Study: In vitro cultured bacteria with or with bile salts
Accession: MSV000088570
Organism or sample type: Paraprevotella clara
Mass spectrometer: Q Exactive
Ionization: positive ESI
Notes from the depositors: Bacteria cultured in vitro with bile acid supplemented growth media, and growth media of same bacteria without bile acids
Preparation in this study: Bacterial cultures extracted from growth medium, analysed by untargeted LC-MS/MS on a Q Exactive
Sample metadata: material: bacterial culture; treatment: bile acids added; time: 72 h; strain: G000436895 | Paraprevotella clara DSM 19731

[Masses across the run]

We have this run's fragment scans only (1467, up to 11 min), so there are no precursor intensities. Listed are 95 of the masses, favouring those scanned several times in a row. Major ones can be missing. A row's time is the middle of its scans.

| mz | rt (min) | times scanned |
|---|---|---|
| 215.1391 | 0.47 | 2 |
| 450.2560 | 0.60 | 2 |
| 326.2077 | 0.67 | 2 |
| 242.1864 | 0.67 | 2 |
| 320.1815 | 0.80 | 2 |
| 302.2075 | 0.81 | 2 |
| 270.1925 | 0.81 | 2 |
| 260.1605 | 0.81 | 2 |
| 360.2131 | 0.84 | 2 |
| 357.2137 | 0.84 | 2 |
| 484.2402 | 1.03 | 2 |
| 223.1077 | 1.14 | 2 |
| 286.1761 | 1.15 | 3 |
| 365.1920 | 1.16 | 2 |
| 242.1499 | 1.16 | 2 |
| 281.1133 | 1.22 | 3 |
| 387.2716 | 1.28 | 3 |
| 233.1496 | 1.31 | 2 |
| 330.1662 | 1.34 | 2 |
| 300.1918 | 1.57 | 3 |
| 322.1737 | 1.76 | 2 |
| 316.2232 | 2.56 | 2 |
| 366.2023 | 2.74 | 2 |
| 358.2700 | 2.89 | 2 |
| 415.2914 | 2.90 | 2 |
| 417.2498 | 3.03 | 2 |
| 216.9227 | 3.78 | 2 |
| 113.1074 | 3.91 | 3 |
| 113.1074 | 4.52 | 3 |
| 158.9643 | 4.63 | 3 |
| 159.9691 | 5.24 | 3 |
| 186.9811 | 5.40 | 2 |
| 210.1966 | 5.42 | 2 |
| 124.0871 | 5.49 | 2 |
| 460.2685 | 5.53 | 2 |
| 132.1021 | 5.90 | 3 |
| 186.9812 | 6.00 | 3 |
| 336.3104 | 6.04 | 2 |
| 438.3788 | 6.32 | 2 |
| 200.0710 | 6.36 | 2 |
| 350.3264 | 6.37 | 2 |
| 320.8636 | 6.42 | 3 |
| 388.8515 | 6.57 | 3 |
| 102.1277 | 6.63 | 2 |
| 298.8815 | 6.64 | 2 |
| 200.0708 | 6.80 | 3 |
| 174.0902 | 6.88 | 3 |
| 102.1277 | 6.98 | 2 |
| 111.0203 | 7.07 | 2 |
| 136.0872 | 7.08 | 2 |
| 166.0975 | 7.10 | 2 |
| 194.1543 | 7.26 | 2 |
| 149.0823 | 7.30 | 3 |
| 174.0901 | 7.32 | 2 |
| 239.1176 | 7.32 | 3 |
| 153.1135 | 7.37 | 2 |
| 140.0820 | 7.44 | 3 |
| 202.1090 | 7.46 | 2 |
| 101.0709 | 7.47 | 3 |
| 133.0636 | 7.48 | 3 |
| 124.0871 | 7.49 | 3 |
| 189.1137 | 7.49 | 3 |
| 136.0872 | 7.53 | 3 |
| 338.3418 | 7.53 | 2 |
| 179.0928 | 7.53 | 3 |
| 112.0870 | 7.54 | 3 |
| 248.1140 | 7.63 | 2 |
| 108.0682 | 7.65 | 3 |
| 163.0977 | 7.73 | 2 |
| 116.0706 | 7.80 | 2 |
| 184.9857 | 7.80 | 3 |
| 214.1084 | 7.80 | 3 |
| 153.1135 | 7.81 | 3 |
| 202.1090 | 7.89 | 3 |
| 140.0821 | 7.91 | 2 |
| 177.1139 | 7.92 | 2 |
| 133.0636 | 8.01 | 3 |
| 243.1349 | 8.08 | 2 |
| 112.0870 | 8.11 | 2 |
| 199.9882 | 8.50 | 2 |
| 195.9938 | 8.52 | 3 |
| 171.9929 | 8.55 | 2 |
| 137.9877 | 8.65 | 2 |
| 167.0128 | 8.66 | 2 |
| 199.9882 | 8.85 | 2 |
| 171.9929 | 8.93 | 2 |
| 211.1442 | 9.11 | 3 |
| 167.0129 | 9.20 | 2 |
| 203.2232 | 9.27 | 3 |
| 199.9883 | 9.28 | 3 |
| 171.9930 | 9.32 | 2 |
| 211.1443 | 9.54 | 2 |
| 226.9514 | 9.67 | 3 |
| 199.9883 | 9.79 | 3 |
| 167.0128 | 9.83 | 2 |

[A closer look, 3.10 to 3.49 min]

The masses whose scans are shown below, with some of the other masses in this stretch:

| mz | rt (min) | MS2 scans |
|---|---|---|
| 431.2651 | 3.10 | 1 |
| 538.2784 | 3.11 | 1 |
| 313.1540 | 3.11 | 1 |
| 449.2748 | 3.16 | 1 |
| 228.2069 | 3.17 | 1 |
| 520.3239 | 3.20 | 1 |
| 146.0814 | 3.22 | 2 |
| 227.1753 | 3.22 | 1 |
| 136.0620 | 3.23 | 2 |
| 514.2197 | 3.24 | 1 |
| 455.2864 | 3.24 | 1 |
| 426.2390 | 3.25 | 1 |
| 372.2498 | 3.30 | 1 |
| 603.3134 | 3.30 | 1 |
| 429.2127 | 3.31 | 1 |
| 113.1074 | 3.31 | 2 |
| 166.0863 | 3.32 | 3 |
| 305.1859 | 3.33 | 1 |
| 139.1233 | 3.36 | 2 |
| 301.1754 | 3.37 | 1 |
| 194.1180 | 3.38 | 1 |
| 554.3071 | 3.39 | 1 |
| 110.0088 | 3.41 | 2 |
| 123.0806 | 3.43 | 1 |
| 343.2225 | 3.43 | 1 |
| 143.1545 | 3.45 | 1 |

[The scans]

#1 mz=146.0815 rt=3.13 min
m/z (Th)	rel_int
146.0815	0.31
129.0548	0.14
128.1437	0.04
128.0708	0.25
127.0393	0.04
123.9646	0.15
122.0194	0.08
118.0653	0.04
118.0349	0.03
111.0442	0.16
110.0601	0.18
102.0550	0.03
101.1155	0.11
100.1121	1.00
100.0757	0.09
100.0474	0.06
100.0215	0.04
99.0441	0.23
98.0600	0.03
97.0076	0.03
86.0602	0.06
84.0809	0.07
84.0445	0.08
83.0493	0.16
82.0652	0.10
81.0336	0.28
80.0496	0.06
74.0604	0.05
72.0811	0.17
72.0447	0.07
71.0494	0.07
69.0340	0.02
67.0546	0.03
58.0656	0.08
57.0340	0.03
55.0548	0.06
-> Tentative composition C6H12NO3+. This scan alone may not settle the call. (p = 0.52).
Assigned peaks: m/z 55.0548 C4H7+ loss of C2H5NO3 | m/z 58.0656 C3H8N+ loss of C3H4O3 | m/z 71.0494 C4H7O+ loss of C2H5NO2 | m/z 72.0447 C3H6NO+ loss of C3H6O2 | m/z 72.0811 C4H10N+ loss of C2H2O3 | m/z 74.0604 C3H8NO+ loss of C3H4O2 | m/z 80.0496 C5H6N+ | m/z 81.0336 C5H5O+ | m/z 82.0652 C5H8N+ loss of CH2O2 + H2O | m/z 83.0493 C5H7O+ loss of CH5NO2 | m/z 84.0445 C4H6NO+ loss of C2H6O2 | m/z 84.0809 C5H10N+ loss of CH2O3 | m/z 86.0602 C4H8NO+ loss of C2H4O2 | m/z 99.0441 C5H7O2+ loss of CH5NO | m/z 100.0757 C5H10NO+ loss of CH2O2 | m/z 110.0601 C6H8NO+ loss of 2 H2O | m/z 111.0442 C6H7O2+ loss of H2O + NH3 | m/z 128.0708 C6H10NO2+ loss of H2O | m/z 129.0548 C6H9O3+ loss of NH3 | m/z 146.0815 precursor

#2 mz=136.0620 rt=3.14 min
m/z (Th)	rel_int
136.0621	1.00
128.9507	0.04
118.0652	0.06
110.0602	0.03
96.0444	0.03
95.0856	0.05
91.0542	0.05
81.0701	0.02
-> Tentative composition C5H6N5+.

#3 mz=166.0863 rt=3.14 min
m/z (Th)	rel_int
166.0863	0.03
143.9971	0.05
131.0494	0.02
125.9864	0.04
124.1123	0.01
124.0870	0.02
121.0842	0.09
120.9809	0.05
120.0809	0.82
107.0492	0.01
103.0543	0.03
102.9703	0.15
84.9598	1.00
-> Ion formula C9H12NO2+; adduct and structure open. This scan alone may not settle the call. Much of the strong signal is not assigned to this ion.

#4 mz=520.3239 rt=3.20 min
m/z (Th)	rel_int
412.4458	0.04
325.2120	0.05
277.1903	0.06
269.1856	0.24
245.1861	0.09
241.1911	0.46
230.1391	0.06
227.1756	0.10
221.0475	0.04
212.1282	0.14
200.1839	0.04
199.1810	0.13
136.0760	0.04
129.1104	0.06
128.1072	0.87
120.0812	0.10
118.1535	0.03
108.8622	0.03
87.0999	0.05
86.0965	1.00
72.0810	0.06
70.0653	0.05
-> Small ions: 128.1072 C7H14NO+, 120.0812 C8H10N+, 86.0965 C5H12N+, 72.0810 C4H10N+.

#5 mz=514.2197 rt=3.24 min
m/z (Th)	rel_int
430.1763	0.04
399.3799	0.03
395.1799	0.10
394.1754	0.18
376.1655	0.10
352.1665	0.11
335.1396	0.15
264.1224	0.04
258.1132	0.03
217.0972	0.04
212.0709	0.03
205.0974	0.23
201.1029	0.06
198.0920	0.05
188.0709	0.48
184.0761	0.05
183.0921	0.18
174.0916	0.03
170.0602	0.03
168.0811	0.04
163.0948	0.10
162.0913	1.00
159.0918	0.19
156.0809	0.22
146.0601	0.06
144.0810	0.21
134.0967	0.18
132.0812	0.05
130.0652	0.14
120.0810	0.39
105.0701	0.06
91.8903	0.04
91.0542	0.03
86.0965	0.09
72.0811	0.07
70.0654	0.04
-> Tentative composition C26H32N3O8+. (p = 0.61).
Assigned peaks: m/z 70.0654 C4H8N+ | m/z 72.0811 C4H10N+ | m/z 86.0965 C5H12N+ | m/z 105.0701 C8H9+ | m/z 120.0810 C8H10N+ | m/z 130.0652 C9H8N+ | m/z 132.0812 C9H10N+ | m/z 134.0967 C9H12N+ | m/z 144.0810 C10H10N+ | m/z 146.0601 C9H8NO+ | m/z 156.0809 C11H10N+ | m/z 159.0918 C10H11N2+ | m/z 162.0913 C10H12NO+ | m/z 168.0811 C12H10N+ | m/z 183.0921 C12H11N2+ | m/z 184.0761 C12H10NO+ | m/z 188.0709 C11H10NO2+ | m/z 198.0920 C13H12NO+ | m/z 201.1029 C12H13N2O+ | m/z 205.0974 C11H13N2O2+ | m/z 335.1396 C20H19N2O3+ loss of C6H13NO5 | m/z 352.1665 C20H22N3O3+ loss of C6H10O5 | m/z 376.1655 C22H22N3O3+ loss of C4H10O5 | m/z 394.1754 C22H24N3O4+ loss of C4H8O4

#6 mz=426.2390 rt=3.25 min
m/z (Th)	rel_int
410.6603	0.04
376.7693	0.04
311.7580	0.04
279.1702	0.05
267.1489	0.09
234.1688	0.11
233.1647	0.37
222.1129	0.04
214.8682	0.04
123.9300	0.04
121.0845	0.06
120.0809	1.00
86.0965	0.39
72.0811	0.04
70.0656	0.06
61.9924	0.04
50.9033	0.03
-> Likely formula C24H31N3O4 ([M+H]+, ion C24H32N3O4+). (p = 0.98). Class: Polypeptides.
Ranked candidates for C24H31N3O4 [M+H]+: Phe-Leu-Phe, CC(C)CC(NC(=O)C(N)Cc1ccccc1)C(=O)NC(Cc1ccccc1)C(=O)O: 25% | Leu-Phe-Phe, CC(C)CC(N)C(=O)NC(Cc1ccccc1)C(=O)NC(Cc1ccccc1)C(=O)O: 14% | Phe-Phe-Leu, CC(C)CC(NC(=O)C(Cc1ccccc1)NC(=O)C(N)Cc1ccccc1)C(=O)O: 4% | Phe-Ile-Phe, CCC(C)C(NC(=O)C(N)Cc1ccccc1)C(=O)NC(Cc1ccccc1)C(=O)O: 3% | something else: 54%
Assigned peaks: m/z 70.0656 C4H8N+ | m/z 86.0965 C5H12N+ | m/z 120.0809 C8H10N+ | m/z 222.1129 C12H16NO3+ | m/z 233.1647 C14H21N2O+ loss of C10H11NO3 | m/z 267.1489 C17H19N2O+ loss of C7H13NO3 | m/z 279.1702 C15H23N2O3+ loss of C9H9NO

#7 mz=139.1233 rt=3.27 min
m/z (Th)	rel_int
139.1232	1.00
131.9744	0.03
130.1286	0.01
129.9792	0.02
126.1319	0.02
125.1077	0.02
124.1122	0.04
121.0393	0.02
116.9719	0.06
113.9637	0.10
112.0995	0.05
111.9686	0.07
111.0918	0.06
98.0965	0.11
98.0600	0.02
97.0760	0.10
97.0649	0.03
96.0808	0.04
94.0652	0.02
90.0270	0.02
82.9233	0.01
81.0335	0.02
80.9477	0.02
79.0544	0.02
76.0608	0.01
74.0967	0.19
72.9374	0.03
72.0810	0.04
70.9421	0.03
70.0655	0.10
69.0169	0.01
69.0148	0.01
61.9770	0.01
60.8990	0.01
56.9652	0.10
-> Tentative composition C8H15N2+. This scan alone may not settle the call. (p = 0.71).
Assigned peaks: m/z 70.0655 C4H8N+ loss of C4H7N | m/z 72.0810 C4H10N+ loss of C4H5N | m/z 74.0967 C4H12N+ loss of C4H3N | m/z 79.0544 C6H7+ loss of C2H8N2 | m/z 94.0652 C6H8N+ loss of C2H7N | m/z 96.0808 C6H10N+ loss of C2H5N | m/z 97.0760 C5H9N2+ loss of C3H6 | m/z 98.0965 C6H12N+ loss of C2H3N | m/z 111.0918 C6H11N2+ loss of C2H4 | m/z 125.1077 C7H13N2+ loss of CH2 | m/z 139.1232 precursor

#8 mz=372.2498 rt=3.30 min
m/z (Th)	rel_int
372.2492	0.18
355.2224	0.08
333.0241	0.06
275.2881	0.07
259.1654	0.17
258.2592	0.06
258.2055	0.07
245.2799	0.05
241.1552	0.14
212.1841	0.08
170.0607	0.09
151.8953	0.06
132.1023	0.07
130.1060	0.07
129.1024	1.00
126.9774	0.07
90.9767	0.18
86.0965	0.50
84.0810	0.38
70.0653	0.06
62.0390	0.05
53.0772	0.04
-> Likely formula C18H33N3O5 ([M+H]+, ion C18H34N3O5+). (p = 0.88).
Assigned peaks: m/z 70.0653 C4H8N+ | m/z 84.0810 C5H10N+ | m/z 86.0965 C5H12N+ | m/z 129.1024 C6H13N2O+ | m/z 132.1023 C6H14NO2+ | m/z 170.0607 C11H8NO+ | m/z 241.1552 C12H21N2O3+ loss of C6H13NO2 | m/z 259.1654 C12H23N2O4+ loss of C6H11NO | m/z 355.2224 C18H31N2O5+ loss of NH3 | m/z 372.2492 precursor

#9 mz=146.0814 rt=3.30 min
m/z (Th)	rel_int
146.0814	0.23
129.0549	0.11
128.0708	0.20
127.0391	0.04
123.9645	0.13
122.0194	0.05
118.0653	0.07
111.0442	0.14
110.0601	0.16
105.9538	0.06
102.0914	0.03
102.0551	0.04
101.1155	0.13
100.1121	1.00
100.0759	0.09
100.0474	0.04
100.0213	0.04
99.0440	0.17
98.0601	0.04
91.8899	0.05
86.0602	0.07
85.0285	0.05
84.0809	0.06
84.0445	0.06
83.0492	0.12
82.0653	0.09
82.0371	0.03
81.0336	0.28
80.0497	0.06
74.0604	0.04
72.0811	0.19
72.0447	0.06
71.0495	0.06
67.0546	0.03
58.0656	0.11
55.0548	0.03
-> Tentative composition C6H12NO3+. (p = 0.61).
Assigned peaks: m/z 58.0656 C3H8N+ loss of C3H4O3 | m/z 71.0495 C4H7O+ loss of C2H5NO2 | m/z 72.0447 C3H6NO+ loss of C3H6O2 | m/z 72.0811 C4H10N+ loss of C2H2O3 | m/z 80.0497 C5H6N+ | m/z 81.0336 C5H5O+ | m/z 82.0653 C5H8N+ loss of CH2O2 + H2O | m/z 83.0492 C5H7O+ loss of CH5NO2 | m/z 84.0445 C4H6NO+ loss of C2H6O2 | m/z 84.0809 C5H10N+ loss of CH2O3 | m/z 85.0285 C4H5O2+ loss of C2H7NO | m/z 86.0602 C4H8NO+ loss of C2H4O2 | m/z 99.0440 C5H7O2+ loss of CH5NO | m/z 100.0759 C5H10NO+ loss of CH2O2 | m/z 102.0551 C4H8NO2+ loss of C2H4O | m/z 110.0601 C6H8NO+ loss of 2 H2O | m/z 111.0442 C6H7O2+ loss of H2O + NH3 | m/z 128.0708 C6H10NO2+ loss of H2O | m/z 129.0549 C6H9O3+ loss of NH3 | m/z 146.0814 precursor

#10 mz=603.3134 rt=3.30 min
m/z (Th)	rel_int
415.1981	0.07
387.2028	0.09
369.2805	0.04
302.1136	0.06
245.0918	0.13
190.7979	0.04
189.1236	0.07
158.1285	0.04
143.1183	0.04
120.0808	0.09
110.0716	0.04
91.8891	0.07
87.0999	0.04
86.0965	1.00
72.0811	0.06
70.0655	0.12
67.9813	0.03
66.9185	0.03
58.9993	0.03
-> Tentative composition C29H43N6O8+. This spectrum alone may not be enough to confirm it. (p = 0.58).
Assigned peaks: m/z 70.0655 C4H8N+ | m/z 72.0811 C4H10N+ | m/z 86.0965 C5H12N+ | m/z 120.0808 C8H10N+ | m/z 143.1183 C7H15N2O+ | m/z 189.1236 C8H17N2O3+ | m/z 245.0918 C13H13N2O3+ | m/z 302.1136 C15H16N3O4+ | m/z 415.1981 C21H27N4O5+ loss of C8H16N2O3

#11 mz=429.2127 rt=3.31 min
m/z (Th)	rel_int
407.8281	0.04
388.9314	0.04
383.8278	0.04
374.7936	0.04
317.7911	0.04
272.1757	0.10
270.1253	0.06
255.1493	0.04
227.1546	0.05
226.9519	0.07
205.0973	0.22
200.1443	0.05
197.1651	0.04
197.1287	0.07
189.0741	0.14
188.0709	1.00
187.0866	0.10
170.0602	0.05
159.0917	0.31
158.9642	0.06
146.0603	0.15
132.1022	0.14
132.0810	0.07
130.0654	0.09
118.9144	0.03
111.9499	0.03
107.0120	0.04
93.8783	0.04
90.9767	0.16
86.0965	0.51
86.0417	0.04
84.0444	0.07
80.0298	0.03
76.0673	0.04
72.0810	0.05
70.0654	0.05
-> Likely formula C22H28N4O5 ([M+H]+, ion C22H29N4O5+). (p = 0.85).
Ranked candidates: CC(C)CC(NC(=O)C1CCC(=O)N1)C(=O)NC(Cc1c[nH]c2ccccc12)C(=O)O as [M+H]+ (in silico): 7% | CC(C)CC(NC(=O)C(N)CCC(=O)O)C(=O)NC(Cc1c[nH]c2ccccc12)C(=O)O as [M+H-H2O]+: 4% | something else: 89%
Assigned peaks: m/z 70.0654 C4H8N+ | m/z 72.0810 C4H10N+ | m/z 84.0444 C4H6NO+ | m/z 86.0965 C5H12N+ | m/z 130.0654 C9H8N+ | m/z 132.0810 C9H10N+ | m/z 132.1022 C6H14NO2+ | m/z 146.0603 C9H8NO+ | m/z 159.0917 C10H11N2+ | m/z 170.0602 C11H8NO+ | m/z 187.0866 C11H11N2O+ | m/z 188.0709 C11H10NO2+ | m/z 197.1287 C10H17N2O2+ | m/z 200.1443 C14H18N+ | m/z 205.0973 C11H13N2O2+ | m/z 227.1546 C15H19N2+ | m/z 255.1493 C16H19N2O+ loss of C6H10N2O4 | m/z 272.1757 C16H22N3O+ loss of C6H7NO4

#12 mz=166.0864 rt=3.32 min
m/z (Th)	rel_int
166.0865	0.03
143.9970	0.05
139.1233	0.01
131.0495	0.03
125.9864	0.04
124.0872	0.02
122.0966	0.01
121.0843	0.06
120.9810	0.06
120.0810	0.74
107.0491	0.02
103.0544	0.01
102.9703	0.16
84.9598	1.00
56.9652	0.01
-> Ion formula C9H12NO2+; adduct and structure open. This scan alone may not settle the call. Much of the strong signal is not assigned to this ion.

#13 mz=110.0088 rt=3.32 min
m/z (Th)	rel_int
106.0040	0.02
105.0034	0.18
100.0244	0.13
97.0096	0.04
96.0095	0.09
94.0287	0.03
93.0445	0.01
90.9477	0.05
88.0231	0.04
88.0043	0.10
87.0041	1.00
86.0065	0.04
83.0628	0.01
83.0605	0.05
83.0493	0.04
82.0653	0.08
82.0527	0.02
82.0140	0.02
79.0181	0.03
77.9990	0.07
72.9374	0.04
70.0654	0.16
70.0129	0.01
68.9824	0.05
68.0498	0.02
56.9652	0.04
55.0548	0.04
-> Probably not a sample metabolite as such: magnesium adduct ion, MgC3H4NO2+. (p = 0.94)

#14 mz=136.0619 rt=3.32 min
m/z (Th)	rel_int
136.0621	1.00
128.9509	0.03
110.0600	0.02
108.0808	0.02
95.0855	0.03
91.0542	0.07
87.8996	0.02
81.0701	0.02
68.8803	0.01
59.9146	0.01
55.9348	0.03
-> Tentative composition C5H6N5+.

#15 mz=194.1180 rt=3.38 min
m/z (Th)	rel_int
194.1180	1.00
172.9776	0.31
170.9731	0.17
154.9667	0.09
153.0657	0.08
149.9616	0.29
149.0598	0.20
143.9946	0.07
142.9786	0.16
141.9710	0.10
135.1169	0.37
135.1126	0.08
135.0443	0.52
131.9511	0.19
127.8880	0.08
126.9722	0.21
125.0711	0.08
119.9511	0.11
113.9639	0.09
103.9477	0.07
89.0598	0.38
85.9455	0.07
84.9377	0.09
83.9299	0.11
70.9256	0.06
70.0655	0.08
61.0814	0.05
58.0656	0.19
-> Tentative composition C11H16NO2+.

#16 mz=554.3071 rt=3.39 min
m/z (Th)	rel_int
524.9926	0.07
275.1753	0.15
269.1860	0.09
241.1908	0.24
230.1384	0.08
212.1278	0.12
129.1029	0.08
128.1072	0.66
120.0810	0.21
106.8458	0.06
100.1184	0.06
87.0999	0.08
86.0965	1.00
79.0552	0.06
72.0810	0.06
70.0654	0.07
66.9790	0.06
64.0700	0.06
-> Small ions: 129.1029 C6H13N2O+, 128.1072 C7H14NO+, 120.0810 C8H10N+, 86.0965 C5H12N+, 72.0810 C4H10N+, 70.0654 C4H8N+. Tentative formulas, best first: C27H44N3O9+ 0.20.

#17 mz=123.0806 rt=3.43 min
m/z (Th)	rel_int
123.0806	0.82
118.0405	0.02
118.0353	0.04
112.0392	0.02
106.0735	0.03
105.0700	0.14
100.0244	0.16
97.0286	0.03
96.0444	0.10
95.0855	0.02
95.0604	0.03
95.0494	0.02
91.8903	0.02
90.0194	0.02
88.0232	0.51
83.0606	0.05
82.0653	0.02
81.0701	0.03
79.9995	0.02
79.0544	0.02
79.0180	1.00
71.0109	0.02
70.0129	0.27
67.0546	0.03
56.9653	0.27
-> Likely formula C8H10O ([M+H]+, ion C8H11O+).

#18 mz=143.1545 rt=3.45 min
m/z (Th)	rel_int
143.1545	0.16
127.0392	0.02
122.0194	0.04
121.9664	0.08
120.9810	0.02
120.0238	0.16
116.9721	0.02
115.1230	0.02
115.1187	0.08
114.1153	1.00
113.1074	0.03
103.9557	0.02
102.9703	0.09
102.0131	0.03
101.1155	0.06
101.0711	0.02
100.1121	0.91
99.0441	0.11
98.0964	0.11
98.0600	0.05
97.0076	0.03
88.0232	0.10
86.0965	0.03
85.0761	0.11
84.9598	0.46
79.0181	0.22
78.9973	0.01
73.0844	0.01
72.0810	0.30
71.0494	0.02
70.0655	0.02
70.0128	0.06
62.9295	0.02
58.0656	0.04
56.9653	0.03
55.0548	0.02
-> Likely formula C8H18N2 ([M+H]+, ion C8H19N2+). (p = 0.74).
Assigned peaks: m/z 72.0810 C4H10N+ loss of C4H9N | m/z 85.0761 C4H9N2+ loss of C4H10 | m/z 98.0964 C6H12N+ loss of C2H7N | m/z 100.1121 C6H14N+ loss of C2H5N | m/z 143.1545 precursor

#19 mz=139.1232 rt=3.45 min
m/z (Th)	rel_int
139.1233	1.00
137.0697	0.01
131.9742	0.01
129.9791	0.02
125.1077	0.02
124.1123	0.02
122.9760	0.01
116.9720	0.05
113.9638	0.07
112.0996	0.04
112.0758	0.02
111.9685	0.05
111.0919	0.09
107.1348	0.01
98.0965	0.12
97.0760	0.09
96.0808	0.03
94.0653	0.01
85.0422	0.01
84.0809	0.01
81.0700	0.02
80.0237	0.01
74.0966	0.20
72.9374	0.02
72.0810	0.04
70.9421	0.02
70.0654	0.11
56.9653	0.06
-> Tentative composition C8H15N2+. This scan alone may not settle the call. (p = 0.72).
Assigned peaks: m/z 70.0654 C4H8N+ loss of C4H7N | m/z 72.0810 C4H10N+ loss of C4H5N | m/z 74.0966 C4H12N+ loss of C4H3N | m/z 81.0700 C6H9+ loss of C2H6N2 | m/z 84.0809 C5H10N+ loss of C3H5N | m/z 94.0653 C6H8N+ loss of C2H7N | m/z 96.0808 C6H10N+ loss of C2H5N | m/z 97.0760 C5H9N2+ loss of C3H6 | m/z 98.0965 C6H12N+ loss of C2H3N | m/z 111.0919 C6H11N2+ loss of C2H4 | m/z 125.1077 C7H13N2+ loss of CH2 | m/z 139.1233 precursor

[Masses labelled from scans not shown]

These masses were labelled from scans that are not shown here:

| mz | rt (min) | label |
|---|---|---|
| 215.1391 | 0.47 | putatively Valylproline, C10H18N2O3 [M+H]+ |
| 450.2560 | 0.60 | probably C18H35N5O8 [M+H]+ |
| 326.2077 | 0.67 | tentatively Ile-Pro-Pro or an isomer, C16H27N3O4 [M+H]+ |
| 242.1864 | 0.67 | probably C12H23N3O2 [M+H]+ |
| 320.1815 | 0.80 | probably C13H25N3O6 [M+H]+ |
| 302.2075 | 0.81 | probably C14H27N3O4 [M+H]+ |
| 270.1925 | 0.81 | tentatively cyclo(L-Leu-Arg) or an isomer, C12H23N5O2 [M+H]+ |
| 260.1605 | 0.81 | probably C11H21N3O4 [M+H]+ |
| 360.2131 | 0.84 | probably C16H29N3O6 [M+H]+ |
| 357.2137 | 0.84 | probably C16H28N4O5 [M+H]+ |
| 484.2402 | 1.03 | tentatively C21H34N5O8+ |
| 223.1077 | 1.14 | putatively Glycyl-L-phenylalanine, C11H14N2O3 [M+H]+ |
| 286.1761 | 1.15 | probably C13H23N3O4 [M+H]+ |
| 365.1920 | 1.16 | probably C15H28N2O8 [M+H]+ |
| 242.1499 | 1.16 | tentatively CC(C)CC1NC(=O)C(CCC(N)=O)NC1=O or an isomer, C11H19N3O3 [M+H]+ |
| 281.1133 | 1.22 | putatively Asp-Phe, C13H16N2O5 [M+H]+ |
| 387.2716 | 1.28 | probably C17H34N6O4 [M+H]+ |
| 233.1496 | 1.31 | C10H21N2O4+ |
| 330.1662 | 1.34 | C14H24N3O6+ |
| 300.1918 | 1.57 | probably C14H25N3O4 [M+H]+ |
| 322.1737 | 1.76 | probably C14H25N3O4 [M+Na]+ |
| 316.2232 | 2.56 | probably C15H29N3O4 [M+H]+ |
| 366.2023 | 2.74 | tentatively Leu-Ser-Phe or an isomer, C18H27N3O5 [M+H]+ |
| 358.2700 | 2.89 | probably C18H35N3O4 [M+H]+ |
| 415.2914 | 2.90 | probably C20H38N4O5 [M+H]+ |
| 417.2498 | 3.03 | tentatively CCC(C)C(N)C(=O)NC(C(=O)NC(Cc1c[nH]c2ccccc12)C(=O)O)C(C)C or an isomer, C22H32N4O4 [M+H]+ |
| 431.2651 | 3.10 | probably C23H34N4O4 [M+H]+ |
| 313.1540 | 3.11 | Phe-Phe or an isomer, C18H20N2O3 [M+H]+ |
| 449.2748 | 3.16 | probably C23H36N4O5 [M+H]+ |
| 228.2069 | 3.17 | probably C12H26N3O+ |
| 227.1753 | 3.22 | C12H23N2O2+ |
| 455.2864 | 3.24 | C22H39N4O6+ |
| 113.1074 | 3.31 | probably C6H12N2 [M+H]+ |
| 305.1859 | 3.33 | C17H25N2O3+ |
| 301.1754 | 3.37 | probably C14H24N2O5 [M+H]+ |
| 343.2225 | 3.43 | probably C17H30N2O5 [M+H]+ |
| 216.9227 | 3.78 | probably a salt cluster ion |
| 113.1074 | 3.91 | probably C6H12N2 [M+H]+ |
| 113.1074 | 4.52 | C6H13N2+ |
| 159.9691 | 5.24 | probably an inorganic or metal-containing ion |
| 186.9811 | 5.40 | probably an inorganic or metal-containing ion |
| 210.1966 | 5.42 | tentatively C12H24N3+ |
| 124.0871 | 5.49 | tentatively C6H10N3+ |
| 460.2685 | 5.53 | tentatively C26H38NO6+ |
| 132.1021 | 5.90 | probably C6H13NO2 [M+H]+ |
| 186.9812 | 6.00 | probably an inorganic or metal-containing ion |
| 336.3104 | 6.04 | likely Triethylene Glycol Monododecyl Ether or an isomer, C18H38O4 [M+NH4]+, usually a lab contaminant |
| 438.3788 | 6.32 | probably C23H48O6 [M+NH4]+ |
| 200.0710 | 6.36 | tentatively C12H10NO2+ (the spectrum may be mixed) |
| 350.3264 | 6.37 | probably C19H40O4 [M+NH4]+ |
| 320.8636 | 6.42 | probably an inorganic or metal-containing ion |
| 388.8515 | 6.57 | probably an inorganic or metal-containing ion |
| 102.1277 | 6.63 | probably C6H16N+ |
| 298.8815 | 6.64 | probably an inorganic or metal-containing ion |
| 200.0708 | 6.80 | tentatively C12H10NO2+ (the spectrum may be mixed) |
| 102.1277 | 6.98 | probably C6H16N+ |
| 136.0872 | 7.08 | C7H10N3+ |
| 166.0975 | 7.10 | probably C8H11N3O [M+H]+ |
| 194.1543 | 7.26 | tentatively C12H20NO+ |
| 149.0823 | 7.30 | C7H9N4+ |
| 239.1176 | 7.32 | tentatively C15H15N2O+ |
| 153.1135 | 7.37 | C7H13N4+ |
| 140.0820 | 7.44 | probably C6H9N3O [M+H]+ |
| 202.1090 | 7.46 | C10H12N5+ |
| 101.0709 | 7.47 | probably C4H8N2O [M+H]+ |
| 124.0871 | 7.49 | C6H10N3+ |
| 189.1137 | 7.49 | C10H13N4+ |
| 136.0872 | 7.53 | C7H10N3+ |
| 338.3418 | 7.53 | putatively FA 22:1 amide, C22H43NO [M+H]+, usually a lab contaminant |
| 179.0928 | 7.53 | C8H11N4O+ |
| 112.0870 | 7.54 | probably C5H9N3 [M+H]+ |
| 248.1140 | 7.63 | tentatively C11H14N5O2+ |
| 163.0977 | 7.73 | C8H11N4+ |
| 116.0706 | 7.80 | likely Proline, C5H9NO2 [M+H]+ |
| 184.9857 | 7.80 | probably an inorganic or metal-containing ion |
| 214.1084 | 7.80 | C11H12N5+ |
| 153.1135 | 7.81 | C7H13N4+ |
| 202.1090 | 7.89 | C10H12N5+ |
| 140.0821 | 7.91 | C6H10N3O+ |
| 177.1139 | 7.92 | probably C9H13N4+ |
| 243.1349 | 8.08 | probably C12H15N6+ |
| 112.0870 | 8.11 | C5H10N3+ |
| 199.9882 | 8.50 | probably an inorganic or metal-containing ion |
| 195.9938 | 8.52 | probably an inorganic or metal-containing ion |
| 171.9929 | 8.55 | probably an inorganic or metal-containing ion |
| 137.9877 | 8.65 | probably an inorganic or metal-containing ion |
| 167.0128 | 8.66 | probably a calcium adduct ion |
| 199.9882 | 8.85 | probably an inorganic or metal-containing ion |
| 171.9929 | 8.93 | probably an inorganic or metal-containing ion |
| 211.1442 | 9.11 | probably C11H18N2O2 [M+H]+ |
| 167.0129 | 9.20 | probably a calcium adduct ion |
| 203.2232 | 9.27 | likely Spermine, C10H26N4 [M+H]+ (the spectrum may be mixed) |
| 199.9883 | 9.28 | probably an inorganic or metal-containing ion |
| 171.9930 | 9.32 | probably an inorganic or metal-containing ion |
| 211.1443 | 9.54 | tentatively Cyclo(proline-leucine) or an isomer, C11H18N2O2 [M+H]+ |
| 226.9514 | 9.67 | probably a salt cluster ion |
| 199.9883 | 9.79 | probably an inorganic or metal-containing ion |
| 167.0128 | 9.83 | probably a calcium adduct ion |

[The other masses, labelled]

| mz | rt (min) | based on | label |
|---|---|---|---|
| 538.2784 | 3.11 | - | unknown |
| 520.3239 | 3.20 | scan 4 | unknown |
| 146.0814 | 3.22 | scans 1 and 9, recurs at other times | tentatively C6H12NO3+ (perhaps background, or a peak's tail) |
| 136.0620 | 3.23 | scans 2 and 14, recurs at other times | tentatively C5H6N5+ (perhaps background, or a peak's tail) |
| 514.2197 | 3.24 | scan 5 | tentatively C26H32N3O8+ |
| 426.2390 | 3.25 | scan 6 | probably C24H31N3O4 [M+H]+ |
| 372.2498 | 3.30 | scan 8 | probably C18H33N3O5 [M+H]+ |
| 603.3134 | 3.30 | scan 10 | tentatively C29H43N6O8+ |
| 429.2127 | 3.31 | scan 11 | probably C22H28N4O5 [M+H]+ |
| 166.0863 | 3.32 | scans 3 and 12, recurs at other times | probably C9H12NO2+ (the spectrum may be mixed) (perhaps background, or a peak's tail) |
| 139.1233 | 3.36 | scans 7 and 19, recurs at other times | tentatively C8H15N2+ (perhaps background, or a peak's tail) |
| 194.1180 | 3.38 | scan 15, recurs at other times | tentatively C11H16NO2+ (perhaps background, or a peak's tail) |
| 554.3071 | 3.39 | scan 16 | unknown |
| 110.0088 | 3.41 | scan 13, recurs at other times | probably a magnesium adduct ion (perhaps background, or a peak's tail) |
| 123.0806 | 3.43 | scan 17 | probably C8H10O [M+H]+ |
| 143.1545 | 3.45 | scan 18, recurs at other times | probably C8H18N2 [M+H]+ (perhaps background, or a peak's tail) |
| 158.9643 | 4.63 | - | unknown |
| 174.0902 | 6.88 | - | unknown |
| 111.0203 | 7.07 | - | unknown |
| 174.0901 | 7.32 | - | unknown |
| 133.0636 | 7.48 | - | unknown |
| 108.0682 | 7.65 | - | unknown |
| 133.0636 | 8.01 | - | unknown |